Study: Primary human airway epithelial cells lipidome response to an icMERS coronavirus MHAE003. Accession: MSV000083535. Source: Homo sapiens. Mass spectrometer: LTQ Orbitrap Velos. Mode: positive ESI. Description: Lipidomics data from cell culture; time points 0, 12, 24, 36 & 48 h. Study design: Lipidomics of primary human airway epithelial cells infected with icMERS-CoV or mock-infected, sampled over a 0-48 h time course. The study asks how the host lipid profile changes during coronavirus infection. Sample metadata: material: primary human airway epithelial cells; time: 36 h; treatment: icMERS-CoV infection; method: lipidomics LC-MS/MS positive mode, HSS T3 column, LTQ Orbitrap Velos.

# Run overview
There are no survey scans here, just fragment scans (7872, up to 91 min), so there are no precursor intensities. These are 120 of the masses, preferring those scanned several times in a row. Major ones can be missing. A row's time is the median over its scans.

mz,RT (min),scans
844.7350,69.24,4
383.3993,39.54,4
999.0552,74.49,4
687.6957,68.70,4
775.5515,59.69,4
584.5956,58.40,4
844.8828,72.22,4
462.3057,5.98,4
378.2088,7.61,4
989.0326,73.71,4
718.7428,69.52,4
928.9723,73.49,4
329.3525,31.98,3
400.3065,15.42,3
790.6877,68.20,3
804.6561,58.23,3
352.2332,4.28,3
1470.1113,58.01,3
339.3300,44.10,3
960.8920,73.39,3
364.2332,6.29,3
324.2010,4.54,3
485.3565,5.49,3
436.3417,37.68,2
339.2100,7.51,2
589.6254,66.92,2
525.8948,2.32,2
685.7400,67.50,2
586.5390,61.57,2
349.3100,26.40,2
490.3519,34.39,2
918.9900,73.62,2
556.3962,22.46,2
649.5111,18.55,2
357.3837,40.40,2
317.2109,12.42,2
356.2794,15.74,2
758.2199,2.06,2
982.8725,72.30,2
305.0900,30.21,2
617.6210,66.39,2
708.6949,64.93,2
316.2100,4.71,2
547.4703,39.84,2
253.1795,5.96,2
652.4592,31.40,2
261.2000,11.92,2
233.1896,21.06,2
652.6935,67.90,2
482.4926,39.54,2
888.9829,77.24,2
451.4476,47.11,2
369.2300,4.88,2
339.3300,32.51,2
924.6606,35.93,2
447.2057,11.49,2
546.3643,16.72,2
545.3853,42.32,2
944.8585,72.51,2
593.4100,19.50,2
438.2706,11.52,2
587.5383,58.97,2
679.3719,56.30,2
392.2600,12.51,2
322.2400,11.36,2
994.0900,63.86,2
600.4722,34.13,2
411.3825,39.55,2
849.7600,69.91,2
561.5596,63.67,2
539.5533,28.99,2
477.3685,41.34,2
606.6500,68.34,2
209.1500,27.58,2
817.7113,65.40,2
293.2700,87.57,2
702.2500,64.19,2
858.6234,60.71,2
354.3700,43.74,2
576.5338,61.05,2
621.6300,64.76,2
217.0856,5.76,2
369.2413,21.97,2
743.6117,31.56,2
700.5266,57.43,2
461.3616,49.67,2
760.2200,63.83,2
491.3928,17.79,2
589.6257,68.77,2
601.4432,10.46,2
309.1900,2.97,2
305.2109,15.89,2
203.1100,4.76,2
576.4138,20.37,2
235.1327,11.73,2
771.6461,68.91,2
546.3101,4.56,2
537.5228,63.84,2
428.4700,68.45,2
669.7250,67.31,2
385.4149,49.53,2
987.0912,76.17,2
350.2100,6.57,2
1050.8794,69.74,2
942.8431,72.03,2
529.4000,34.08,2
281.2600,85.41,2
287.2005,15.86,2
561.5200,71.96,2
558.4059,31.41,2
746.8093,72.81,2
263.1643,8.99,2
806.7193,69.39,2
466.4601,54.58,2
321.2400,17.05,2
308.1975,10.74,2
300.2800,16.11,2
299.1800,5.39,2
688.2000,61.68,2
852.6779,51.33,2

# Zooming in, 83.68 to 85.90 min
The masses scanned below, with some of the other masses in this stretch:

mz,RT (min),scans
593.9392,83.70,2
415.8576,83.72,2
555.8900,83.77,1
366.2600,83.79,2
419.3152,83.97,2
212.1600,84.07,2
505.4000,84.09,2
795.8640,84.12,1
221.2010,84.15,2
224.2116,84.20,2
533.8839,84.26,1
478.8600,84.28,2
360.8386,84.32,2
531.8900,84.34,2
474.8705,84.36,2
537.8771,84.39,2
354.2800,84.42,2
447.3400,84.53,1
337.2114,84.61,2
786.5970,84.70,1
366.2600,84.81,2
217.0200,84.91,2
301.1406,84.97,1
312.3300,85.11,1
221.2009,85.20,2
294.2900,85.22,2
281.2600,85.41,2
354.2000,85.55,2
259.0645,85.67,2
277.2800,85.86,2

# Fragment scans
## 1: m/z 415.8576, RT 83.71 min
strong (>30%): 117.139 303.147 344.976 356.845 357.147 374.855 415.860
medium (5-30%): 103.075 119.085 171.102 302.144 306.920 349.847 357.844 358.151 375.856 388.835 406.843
Likely inorganic or metal-containing ion.

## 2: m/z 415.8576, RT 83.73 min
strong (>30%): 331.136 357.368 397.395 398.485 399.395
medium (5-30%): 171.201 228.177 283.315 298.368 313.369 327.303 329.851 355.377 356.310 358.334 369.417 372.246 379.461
Likely inorganic or metal-containing ion. A better scan would help confirm this.

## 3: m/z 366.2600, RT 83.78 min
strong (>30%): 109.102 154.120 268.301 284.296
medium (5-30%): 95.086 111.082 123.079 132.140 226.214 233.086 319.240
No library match. No formula scored well. By mass alone: 109.102 C8H13+, 95.086 C7H11+.

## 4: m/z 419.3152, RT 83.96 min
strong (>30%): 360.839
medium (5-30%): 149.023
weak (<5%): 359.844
C26H43O4+; most likely C26H42O4 as [M+H]+. No structure assigned. Much of the strong signal is not assigned to this ion.

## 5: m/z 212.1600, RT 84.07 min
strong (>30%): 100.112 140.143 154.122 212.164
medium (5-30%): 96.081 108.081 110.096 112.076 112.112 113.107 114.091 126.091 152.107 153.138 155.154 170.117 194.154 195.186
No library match. No formula scored well.

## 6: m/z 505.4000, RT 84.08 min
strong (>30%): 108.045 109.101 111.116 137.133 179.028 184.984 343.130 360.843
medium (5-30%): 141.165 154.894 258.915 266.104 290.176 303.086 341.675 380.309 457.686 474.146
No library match. No formula scored well. By mass alone: 141.165 C10H21+, 137.133 C10H17+, 111.116 C8H15+, 109.101 C8H13+.

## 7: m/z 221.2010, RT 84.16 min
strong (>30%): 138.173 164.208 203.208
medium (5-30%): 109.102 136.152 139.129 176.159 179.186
Tentative composition C14H25N2+. This ion alone may not settle the call. Much of the strong signal is not assigned to this ion.

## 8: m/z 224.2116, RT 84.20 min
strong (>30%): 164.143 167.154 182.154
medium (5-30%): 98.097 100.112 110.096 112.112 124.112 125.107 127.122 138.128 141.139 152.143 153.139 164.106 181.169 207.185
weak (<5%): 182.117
C13H26N3+; most likely C13H25N3 as [M+H]+. No structure assigned.
Fragment ions:
207.185 C13H23N2+ (loss of NH3)
181.169 C11H21N2+ (loss of C2H5N)
167.154 C10H19N2+ (loss of C3H7N)
164.143 C11H18N+ (loss of C2H8N2)
153.139 C9H17N2+ (loss of C4H9N)
152.143 C10H18N+ (loss of C3H8N2)
141.139 C8H17N2+ (loss of C5H9N)
138.128 C9H16N+ (loss of C4H10N2)
127.122 C7H15N2+ (loss of C6H11N)
125.107 C7H13N2+ (loss of C6H13N)
124.112 C8H14N+ (loss of C5H12N2)
112.112 C7H14N+ (loss of C6H12N2)
110.096 C7H12N+ (loss of C6H14N2)
100.112 C6H14N+ (loss of C7H12N2)
98.097 C6H12N+ (loss of C7H14N2)
Possible structures for C13H25N3 [M+H]+ (probability):
CC(C)C1N2CC3(C)CN1CC(C)(C2)C3N 11%
something else 89%

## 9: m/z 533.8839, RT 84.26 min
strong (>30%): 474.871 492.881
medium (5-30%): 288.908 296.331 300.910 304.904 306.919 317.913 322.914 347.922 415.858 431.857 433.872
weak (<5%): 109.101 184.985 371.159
Likely inorganic or metal-containing ion.

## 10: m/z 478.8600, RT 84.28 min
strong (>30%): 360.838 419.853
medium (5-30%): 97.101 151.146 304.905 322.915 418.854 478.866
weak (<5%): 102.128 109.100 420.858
Likely inorganic or metal-containing ion.

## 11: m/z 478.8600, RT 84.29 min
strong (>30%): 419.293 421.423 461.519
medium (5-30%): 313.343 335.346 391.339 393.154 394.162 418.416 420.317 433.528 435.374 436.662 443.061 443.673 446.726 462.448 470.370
Likely inorganic or metal-containing ion. A better scan would help confirm this.

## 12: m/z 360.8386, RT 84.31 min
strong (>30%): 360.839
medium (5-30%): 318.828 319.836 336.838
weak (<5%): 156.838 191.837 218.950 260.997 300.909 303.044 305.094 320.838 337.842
Likely inorganic or metal-containing ion.

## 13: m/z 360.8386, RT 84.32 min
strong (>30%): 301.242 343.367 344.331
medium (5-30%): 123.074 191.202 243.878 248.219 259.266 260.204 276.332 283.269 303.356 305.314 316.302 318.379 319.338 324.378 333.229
Likely inorganic or metal-containing ion. A better scan would help confirm this.

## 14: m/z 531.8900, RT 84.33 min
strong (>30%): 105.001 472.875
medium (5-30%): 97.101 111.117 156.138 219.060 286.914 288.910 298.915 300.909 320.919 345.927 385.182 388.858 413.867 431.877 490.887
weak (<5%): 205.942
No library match. No formula scored well. By mass alone: 111.117 C8H15+, 97.101 C7H13+.

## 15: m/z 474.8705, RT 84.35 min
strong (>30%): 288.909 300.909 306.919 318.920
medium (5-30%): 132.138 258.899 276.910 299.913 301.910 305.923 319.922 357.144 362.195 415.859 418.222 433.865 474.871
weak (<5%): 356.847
Likely inorganic or metal-containing ion.

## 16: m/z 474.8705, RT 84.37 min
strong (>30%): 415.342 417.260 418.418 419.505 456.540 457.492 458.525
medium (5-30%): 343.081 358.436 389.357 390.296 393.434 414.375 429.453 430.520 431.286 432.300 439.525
Likely inorganic or metal-containing ion. A better scan would help confirm this.

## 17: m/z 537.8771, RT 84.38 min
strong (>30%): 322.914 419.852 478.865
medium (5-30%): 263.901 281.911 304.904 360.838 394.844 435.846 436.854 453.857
Likely inorganic or metal-containing ion.

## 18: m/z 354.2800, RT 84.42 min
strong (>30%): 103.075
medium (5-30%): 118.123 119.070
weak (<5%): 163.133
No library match. No formula scored well. By mass alone: 119.070 C5H11O3+, 118.123 C6H16NO+.

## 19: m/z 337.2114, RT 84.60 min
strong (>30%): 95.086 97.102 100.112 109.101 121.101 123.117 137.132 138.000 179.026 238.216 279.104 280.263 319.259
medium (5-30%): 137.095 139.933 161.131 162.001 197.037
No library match. No formula scored well. By mass alone: 137.132 C10H17+, 123.117 C9H15+, 121.101 C9H13+, 109.101 C8H13+, 100.112 C6H14N+, 97.102 C7H13+, 95.086 C7H11+.

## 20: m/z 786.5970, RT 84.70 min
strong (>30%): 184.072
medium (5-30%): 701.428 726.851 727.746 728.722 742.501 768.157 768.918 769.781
[M+H]+ of PC 36:2, C44H84NO8P (rule-based lipid annotation).
Fragment ions:
184.072 C5H15NO4P+

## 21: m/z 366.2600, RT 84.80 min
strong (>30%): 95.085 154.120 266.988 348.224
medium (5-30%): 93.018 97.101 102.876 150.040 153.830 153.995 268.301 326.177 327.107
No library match. No formula scored well. By mass alone: 97.101 C7H13+, 95.085 C7H11+.

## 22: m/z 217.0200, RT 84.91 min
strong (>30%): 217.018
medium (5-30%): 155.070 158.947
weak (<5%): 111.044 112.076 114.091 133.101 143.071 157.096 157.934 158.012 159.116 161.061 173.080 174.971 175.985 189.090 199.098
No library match. No formula scored well.

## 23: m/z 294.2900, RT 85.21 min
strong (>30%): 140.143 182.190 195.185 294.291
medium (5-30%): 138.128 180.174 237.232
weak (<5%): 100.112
C18H36N3+; most likely C18H35N3 as [M+H]+. No structure assigned.
Fragment ions:
294.291 C18H36N3+ (precursor)
237.232 C15H29N2+ (loss of C3H7N)
195.185 C12H23N2+ (loss of C6H13N)
182.190 C12H24N+ (loss of C6H12N2)
180.174 C12H22N+ (loss of C6H14N2)
140.143 C9H18N+ (loss of C9H18N2)
138.128 C9H16N+ (loss of C9H20N2)
100.112 C6H14N+ (loss of C12H22N2)

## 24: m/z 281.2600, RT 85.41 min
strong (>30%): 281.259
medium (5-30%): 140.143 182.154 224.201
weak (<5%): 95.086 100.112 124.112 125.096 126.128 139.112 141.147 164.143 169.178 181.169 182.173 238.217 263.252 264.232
C17H33N2O+; most likely C17H32N2O as [M+H]+. No structure assigned.
Fragment ions:
281.259 C17H33N2O+ (precursor)
264.232 C17H30NO+ (loss of NH3)
238.217 C15H28NO+ (loss of C2H5N)
224.201 C14H26NO+ (loss of C3H7N)
182.154 C11H20NO+ (loss of C6H13N)
181.169 C11H21N2+ (loss of C6H12O)
164.143 C11H18N+ (loss of C6H15NO)
140.143 C9H18N+ (loss of C8H15NO)
139.112 C9H15O+ (loss of C8H18N2)
126.128 C8H16N+ (loss of C9H17NO)
125.096 C8H13O+ (loss of C9H20N2)
124.112 C8H14N+ (loss of C9H19NO)
100.112 C6H14N+ (loss of C11H19NO)
95.086 C7H11+ (loss of C10H22N2O)

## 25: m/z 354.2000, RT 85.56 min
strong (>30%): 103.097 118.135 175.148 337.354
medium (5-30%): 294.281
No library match. No formula scored well. By mass alone: 118.135 C5H16N3+, 103.097 C3H11N4+.

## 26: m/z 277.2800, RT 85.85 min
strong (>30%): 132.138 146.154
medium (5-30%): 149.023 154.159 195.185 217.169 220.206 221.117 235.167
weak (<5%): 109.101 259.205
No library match. No formula scored well.

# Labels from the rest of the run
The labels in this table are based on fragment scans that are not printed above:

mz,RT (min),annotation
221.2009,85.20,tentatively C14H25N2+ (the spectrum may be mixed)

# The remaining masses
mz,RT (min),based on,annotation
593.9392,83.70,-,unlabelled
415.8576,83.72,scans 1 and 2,probably an inorganic or metal-containing ion
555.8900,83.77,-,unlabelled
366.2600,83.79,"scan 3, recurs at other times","unlabelled (perhaps background, or a peak's tail)"
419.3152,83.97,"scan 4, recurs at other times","probably C26H42O4 [M+H]+ (the spectrum may be mixed) (perhaps background, or a peak's tail)"
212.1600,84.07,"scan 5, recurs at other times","unlabelled (perhaps background, or a peak's tail)"
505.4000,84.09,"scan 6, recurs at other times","unlabelled (perhaps background, or a peak's tail)"
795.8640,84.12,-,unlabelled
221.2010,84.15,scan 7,tentatively C14H25N2+ (the spectrum may be mixed)
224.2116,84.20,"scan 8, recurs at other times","probably C13H25N3 [M+H]+ (perhaps background, or a peak's tail)"
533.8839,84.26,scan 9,probably an inorganic or metal-containing ion
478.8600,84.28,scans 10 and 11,probably an inorganic or metal-containing ion
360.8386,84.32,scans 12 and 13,probably an inorganic or metal-containing ion
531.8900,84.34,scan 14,unlabelled
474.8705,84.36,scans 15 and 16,probably an inorganic or metal-containing ion
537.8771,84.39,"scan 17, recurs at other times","probably an inorganic or metal-containing ion (perhaps background, or a peak's tail)"
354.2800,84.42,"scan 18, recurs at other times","unlabelled (perhaps background, or a peak's tail)"
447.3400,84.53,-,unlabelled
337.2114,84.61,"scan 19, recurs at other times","unlabelled (perhaps background, or a peak's tail)"
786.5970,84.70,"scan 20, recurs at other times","PC 36:2, C44H84NO8P [M+H]+ (perhaps background, or a peak's tail)"
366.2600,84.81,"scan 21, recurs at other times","unlabelled (perhaps background, or a peak's tail)"
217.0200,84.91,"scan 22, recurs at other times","unlabelled (perhaps background, or a peak's tail)"
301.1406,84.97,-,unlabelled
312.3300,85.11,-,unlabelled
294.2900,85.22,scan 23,probably C18H35N3 [M+H]+
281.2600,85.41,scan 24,probably C17H32N2O [M+H]+
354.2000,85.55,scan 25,unlabelled
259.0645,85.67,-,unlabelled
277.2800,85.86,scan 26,unlabelled